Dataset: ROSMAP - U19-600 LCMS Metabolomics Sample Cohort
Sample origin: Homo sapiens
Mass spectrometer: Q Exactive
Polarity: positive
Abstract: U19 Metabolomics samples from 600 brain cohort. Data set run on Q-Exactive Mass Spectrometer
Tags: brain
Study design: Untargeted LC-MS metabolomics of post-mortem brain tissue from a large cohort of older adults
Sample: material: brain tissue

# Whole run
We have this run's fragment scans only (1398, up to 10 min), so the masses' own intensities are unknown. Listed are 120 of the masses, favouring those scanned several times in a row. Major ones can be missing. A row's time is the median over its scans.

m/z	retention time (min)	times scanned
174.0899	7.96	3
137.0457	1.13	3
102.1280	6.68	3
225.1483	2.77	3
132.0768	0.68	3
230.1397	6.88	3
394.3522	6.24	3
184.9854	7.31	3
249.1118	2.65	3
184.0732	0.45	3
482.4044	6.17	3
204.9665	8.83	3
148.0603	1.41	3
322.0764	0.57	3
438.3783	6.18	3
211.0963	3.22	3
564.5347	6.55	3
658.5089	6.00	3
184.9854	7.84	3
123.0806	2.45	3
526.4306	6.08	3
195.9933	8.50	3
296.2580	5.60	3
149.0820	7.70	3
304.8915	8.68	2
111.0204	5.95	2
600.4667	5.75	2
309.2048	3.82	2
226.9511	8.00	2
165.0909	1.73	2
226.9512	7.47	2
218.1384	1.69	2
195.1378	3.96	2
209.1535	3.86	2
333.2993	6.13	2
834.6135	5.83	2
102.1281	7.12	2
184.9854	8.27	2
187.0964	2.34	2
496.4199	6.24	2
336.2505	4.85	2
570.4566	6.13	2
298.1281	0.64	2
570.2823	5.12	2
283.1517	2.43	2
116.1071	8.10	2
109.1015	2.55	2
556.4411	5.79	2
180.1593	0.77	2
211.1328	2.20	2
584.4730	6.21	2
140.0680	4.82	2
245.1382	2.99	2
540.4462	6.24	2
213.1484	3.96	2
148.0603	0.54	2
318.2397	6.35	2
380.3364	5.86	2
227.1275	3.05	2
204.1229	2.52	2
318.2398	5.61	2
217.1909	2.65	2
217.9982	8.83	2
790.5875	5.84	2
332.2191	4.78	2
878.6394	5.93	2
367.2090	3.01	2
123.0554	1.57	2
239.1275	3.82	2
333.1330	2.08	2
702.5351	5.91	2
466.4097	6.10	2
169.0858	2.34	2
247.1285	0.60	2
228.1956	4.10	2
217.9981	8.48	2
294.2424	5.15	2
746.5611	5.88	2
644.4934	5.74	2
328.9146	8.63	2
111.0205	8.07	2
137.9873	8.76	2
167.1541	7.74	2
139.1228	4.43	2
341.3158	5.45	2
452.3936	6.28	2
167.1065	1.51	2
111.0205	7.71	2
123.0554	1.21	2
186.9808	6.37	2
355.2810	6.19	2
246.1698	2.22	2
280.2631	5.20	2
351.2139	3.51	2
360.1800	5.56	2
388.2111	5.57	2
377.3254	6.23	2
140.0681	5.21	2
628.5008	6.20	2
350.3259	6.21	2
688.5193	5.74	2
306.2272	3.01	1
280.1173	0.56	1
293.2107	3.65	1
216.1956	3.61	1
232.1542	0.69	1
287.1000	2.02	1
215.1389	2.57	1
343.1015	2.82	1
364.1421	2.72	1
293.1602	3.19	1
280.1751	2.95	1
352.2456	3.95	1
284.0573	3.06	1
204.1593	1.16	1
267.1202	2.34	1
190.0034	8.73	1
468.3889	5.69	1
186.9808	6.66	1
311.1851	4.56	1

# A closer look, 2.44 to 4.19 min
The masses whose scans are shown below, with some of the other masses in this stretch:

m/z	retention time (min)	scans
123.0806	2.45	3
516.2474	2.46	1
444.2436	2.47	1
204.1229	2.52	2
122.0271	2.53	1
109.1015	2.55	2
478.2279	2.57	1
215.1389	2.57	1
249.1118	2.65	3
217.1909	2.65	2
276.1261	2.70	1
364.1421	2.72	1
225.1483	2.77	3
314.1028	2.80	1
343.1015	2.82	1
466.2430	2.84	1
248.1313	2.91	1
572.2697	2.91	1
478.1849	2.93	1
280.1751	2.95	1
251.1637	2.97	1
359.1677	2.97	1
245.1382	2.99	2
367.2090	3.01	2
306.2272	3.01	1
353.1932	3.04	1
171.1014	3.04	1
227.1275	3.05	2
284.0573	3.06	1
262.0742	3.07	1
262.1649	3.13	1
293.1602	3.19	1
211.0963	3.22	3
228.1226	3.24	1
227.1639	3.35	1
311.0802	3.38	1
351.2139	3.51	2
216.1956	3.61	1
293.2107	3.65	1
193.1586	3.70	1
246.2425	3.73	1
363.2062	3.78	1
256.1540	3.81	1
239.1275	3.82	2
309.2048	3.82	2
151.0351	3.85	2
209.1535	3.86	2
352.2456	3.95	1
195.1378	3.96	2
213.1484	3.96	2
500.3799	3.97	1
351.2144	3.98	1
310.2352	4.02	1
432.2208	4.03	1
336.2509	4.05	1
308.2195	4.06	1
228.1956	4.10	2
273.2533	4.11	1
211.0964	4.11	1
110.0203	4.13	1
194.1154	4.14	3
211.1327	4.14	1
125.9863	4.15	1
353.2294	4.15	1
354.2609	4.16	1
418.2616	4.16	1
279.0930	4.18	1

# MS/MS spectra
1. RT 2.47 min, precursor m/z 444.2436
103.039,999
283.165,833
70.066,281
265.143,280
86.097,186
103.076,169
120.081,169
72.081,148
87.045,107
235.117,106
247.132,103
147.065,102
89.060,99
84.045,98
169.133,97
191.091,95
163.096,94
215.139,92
Ion formula probably C19H34N5O7+. The call may need more than this one scan.
Assigned peaks: 283.165 C14H23N2O4+; 265.143 C15H21O4+; 247.132 C15H19O3+; 235.117 C10H19O6+; 215.139 C10H19N2O3+; 191.091 C8H15O5+; 169.133 C9H17N2O+; 163.096 C7H15O4+; 147.065 C6H11O4+; 120.081 C8H10N+; 103.076 C5H11O2+; 103.039 C4H7O3+; 89.060 C4H9O2+; 87.045 C4H7O2+; 86.097 C5H12N+; 84.045 C4H6NO+; 72.081 C4H10N+; 70.066 C4H8N+

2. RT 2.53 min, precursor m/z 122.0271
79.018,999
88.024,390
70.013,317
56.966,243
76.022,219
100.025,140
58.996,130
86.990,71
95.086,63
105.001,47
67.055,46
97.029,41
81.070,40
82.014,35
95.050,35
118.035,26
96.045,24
Precursor loses CH2O2 to 76.022.

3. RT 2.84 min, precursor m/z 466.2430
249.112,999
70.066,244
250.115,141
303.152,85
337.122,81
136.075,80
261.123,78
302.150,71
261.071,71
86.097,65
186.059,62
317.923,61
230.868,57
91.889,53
Ion formula probably C24H36NO8+. This scan alone may not settle the call.
Assigned peaks: 249.112 C14H17O4+

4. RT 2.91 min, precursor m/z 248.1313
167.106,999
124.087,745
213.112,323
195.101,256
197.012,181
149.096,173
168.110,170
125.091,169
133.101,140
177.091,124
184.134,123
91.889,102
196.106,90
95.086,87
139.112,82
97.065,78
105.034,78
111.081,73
Ion formula probably C11H22NO3S+. The call may need more than this one scan.

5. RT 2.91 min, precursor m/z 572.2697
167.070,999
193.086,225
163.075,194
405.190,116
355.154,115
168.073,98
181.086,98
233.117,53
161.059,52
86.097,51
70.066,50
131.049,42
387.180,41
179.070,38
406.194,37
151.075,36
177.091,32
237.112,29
Tentatively Ssioriside, COc1cc(CC(CO)C(COC2OCC(O)C(O)C2O)Cc2cc(OC)c(O)c(OC)c2)cc(OC)c1O or a related isomer (C27H38O12, [M+NH4]+). Likely class: Lignan glycosides.
Assigned peaks: 233.117 C14H17O3+; 193.086 C11H13O3+; 181.086 C10H13O3+; 167.070 C9H11O3+; 163.075 C10H11O2+; 161.059 C10H9O2+; 131.049 C9H7O+

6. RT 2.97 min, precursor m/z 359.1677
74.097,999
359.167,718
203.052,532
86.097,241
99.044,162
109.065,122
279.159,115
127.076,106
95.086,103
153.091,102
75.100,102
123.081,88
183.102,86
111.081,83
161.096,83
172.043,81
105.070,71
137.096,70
Fragments with one fitting formula: 161.096 C11H13O+, 137.096 C9H13O+, 127.076 C7H11O2+, 123.081 C8H11O+, 111.081 C7H11O+, 109.065 C7H9O+, 105.070 C8H9+, 99.044 C5H7O2+, 95.086 C7H11+.

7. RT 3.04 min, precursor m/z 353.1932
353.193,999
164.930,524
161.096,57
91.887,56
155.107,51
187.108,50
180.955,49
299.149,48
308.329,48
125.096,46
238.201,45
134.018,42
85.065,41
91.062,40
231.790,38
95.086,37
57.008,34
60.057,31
Ion formula probably C17H30NaO6+. This ion alone may not settle the call.

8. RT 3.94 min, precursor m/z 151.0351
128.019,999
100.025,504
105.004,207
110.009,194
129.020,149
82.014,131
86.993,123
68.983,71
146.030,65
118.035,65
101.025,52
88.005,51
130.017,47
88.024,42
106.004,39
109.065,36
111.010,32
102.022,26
Probably not a sample metabolite as such: magnesium adduct ion, MgC5H7N2O2+.

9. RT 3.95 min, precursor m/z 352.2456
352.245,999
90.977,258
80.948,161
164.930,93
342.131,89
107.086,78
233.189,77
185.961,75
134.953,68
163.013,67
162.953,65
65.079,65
The ion is C18H35NNaO4+. This ion alone may not settle the call.

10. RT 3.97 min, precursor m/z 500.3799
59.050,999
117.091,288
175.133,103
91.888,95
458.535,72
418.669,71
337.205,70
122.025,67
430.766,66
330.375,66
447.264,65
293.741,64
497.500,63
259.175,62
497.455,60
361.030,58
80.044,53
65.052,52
[M+NH4]+ of C24H50O9, probably PPG (8), CC(O)COC(C)COC(C)COC(C)COC(C)COC(C)COC(C)COC(C)CO. Likely class: Organooxygen compounds. This scan alone may not settle the call.
Ranked candidates for C24H50O9 [M+NH4]+: PPG (8), CC(O)COC(C)COC(C)COC(C)COC(C)COC(C)COC(C)COC(C)CO 84%; other 16%
Assigned peaks: 175.133 C9H19O3+; 117.091 C6H13O2+; 59.050 C3H7O+

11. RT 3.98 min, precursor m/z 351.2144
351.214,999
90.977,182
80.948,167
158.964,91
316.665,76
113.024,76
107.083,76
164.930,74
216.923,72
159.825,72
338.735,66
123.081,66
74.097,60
Ion formula probably C18H32NaO5+. This ion alone may not settle the call.

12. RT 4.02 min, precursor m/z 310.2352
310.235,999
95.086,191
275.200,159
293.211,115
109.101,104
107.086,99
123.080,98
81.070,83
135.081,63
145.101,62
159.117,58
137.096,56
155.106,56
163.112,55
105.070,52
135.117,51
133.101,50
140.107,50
Ion formula probably C16H33NNaO3+. This ion alone may not settle the call.
Assigned peaks: 310.235 C16H33NNaO3+ (precursor); 163.112 C11H15O+; 159.117 C12H15+; 155.106 C9H15O2+; 145.101 C11H13+; 140.107 C8H14NO+; 137.096 C9H13O+; 135.117 C10H15+; 135.081 C9H11O+; 133.101 C10H13+; 123.080 C8H11O+; 109.101 C8H13+; 107.086 C8H11+; 105.070 C8H9+; 95.086 C7H11+; 81.070 C6H9+

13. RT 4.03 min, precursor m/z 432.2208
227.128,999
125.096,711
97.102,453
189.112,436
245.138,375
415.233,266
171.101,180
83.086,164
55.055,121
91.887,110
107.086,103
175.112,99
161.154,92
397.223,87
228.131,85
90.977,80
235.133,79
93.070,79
Ion formula probably C20H34NO9+. This scan alone may not settle the call.
Assigned peaks: 245.138 C12H21O5+; 235.133 C14H19O3+; 227.128 C12H19O4+; 189.112 C9H17O4+; 175.112 C12H15O+; 171.101 C9H15O3+; 161.154 C9H21O2+; 125.096 C8H13O+; 107.086 C8H11+; 97.102 C7H13+; 93.070 C7H9+; 83.086 C6H11+; 55.055 C4H7+

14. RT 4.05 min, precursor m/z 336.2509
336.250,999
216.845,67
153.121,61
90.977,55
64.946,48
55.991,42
The ion is C18H35NNaO3+. This ion alone may not settle the call.

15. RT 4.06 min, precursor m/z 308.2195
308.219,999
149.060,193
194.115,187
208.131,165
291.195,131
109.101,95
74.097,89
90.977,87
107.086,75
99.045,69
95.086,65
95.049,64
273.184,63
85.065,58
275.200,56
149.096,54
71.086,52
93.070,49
Ion formula probably C16H31NNaO3+. This scan alone may not settle the call.
Ranked candidates for C16H31NO3 [M+Na]+: Gly-C14:0, CCCCCCCCCCCCCC(=O)NCC(=O)O 13%; other 87%
Assigned peaks: 308.219 C16H31NNaO3+ (precursor); 208.131 C10H19NNaO2+; 194.115 C9H17NNaO2+; 149.096 C10H13O+; 109.101 C8H13+; 107.086 C8H11+; 99.045 C5H7O2+; 95.086 C7H11+; 95.049 C6H7O+; 93.070 C7H9+; 85.065 C5H9O+; 74.097 C4H12N+; 71.086 C5H11+

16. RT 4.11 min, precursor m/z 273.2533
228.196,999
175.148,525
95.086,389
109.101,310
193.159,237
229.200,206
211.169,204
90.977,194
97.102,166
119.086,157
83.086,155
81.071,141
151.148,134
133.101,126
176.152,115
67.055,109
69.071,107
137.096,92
Precursor loses C2H7N to 228.196. Fragments with one fitting formula: 97.102 C7H13+. Formula candidates: C15H33N2O2+, score 0.26.

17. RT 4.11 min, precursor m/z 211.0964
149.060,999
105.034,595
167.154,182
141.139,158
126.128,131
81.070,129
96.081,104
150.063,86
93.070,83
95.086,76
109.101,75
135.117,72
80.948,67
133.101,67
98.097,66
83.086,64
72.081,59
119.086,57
Ion C11H15O4+, likely [M+H]+ of C11H14O4; structure open.
Ranked candidates for C11H14O4 [M+H]+: 2-(2-Hydroxyethoxy)ethyl benzoate, O=C(OCCOCCO)c1ccccc1 39%; 2-(methoxymethoxy)ethyl benzoate, COCOCCOC(=O)c1ccccc1 3%; other 58%
Assigned peaks: 149.060 C9H9O2+; 133.101 C10H13+; 119.086 C9H11+; 109.101 C8H13+; 105.034 C7H5O+; 95.086 C7H11+; 93.070 C7H9+; 83.086 C6H11+; 81.070 C6H9+

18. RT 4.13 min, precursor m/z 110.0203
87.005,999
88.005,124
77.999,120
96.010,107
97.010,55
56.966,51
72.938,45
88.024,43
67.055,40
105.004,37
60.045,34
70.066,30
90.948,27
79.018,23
Reads as inorganic or metal-containing ion. This scan alone may not settle the call.

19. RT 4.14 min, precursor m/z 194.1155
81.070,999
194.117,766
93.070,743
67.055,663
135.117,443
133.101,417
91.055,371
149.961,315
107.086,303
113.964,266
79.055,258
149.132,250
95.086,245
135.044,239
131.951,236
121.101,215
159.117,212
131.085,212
Fragments with one fitting formula: 135.117 C10H15+, 133.101 C10H13+, 131.085 C10H11+, 95.086 C7H11+, 81.070 C6H9+.

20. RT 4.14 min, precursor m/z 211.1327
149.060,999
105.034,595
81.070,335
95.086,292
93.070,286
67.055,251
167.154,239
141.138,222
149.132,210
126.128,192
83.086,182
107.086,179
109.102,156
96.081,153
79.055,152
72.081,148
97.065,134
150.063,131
Ion C12H19O3+, likely [M+H]+ of C12H18O3; structure open.
Assigned peaks: 149.132 C11H17+; 149.060 C9H9O2+; 109.102 C8H13+; 107.086 C8H11+; 105.034 C7H5O+; 97.065 C6H9O+; 95.086 C7H11+; 93.070 C7H9+; 83.086 C6H11+; 81.070 C6H9+; 79.055 C6H7+; 67.055 C5H7+

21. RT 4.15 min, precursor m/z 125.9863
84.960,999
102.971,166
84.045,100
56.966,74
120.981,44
Probably not a sample metabolite as such: calcium adduct ion, CaC3H4NO2+.

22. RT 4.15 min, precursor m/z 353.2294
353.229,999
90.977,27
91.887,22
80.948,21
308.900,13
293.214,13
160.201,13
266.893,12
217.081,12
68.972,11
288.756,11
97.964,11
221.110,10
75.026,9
The ion is C18H34NaO5+. This ion alone may not settle the call.

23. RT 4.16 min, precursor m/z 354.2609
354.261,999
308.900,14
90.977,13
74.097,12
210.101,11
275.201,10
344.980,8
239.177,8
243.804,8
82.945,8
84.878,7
Ion formula probably C18H37NNaO4+. This ion alone may not settle the call.

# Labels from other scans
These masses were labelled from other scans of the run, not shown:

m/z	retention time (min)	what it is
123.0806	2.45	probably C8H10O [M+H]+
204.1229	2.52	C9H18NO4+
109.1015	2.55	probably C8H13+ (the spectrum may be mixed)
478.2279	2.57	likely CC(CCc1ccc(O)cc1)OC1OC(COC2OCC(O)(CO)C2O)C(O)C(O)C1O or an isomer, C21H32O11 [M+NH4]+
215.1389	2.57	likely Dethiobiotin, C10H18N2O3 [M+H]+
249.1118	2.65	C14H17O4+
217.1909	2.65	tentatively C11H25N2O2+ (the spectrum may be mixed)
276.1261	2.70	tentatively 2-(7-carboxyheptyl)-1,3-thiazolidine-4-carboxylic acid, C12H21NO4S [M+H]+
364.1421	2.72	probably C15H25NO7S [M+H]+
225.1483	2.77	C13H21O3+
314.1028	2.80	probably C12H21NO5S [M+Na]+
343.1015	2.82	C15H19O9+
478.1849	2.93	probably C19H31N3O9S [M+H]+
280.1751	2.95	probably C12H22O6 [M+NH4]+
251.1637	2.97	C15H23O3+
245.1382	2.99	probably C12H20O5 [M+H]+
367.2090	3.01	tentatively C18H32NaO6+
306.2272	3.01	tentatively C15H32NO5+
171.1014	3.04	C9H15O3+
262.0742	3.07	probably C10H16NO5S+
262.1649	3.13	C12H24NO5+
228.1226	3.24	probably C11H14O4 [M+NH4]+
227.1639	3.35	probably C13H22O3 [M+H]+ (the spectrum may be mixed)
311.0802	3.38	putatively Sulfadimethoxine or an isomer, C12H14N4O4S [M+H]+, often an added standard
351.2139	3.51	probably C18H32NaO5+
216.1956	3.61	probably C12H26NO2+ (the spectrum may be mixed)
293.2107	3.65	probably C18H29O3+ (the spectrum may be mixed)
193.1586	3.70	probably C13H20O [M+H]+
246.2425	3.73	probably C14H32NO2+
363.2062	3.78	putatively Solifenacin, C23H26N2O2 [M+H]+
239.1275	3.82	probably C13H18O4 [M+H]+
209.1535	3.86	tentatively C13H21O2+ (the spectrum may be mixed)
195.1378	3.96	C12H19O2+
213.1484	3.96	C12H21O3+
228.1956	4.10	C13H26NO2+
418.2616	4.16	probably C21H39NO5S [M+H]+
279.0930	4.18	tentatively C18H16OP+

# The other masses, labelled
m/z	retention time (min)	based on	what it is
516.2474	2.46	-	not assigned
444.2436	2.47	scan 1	tentatively C19H34N5O7+
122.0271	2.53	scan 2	not assigned
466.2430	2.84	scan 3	tentatively C24H36NO8+
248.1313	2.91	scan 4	tentatively C11H22NO3S+
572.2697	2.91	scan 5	tentatively Ssioriside or an isomer, C27H38O12 [M+NH4]+
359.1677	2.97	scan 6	not assigned
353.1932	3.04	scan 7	tentatively C17H30NaO6+
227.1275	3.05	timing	probably [M+H-H2O]+ of the molecule that gives 245.1382 (C12H20O5)
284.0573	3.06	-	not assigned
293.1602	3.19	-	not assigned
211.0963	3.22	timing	probably [M+H]+ of the molecule that gives 228.1226 (C11H14O4)
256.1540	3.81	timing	probably [M+NH4]+ of the molecule that gives 239.1275 (C13H18O4)
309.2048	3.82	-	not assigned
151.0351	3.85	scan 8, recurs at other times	probably a magnesium adduct ion (perhaps background, or a peak's tail)
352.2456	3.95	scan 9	probably C18H35NNaO4+
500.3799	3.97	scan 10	likely PPG (8), C24H50O9 [M+NH4]+, usually a lab contaminant
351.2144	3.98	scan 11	tentatively C18H32NaO5+
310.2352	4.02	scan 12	tentatively C16H33NNaO3+
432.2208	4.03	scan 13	tentatively C20H34NO9+
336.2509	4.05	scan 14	probably C18H35NNaO3+
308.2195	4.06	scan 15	tentatively C16H31NNaO3+
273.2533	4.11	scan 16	not assigned
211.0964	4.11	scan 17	probably C11H14O4 [M+H]+
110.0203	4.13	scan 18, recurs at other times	probably an inorganic or metal-containing ion (perhaps background, or a peak's tail)
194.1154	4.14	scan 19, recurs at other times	not assigned (perhaps background, or a peak's tail)
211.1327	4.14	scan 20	probably C12H18O3 [M+H]+
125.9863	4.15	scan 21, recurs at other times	probably a calcium adduct ion (perhaps background, or a peak's tail)
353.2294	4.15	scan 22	probably C18H34NaO5+
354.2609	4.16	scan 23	tentatively C18H37NNaO4+

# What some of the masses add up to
- At 2.99 min, 2 masses probably come from one molecule, C12H20O5: 245.1382 [M+H]+ and 227.1275 [M+H-H2O]+.
- At 3.24 min, 2 masses probably come from one molecule, C11H14O4: 228.1226 [M+NH4]+ and 211.0963 [M+H]+.
- At 3.82 min, 2 masses probably come from one molecule, C13H18O4: 239.1275 [M+H]+ and 256.1540 [M+NH4]+.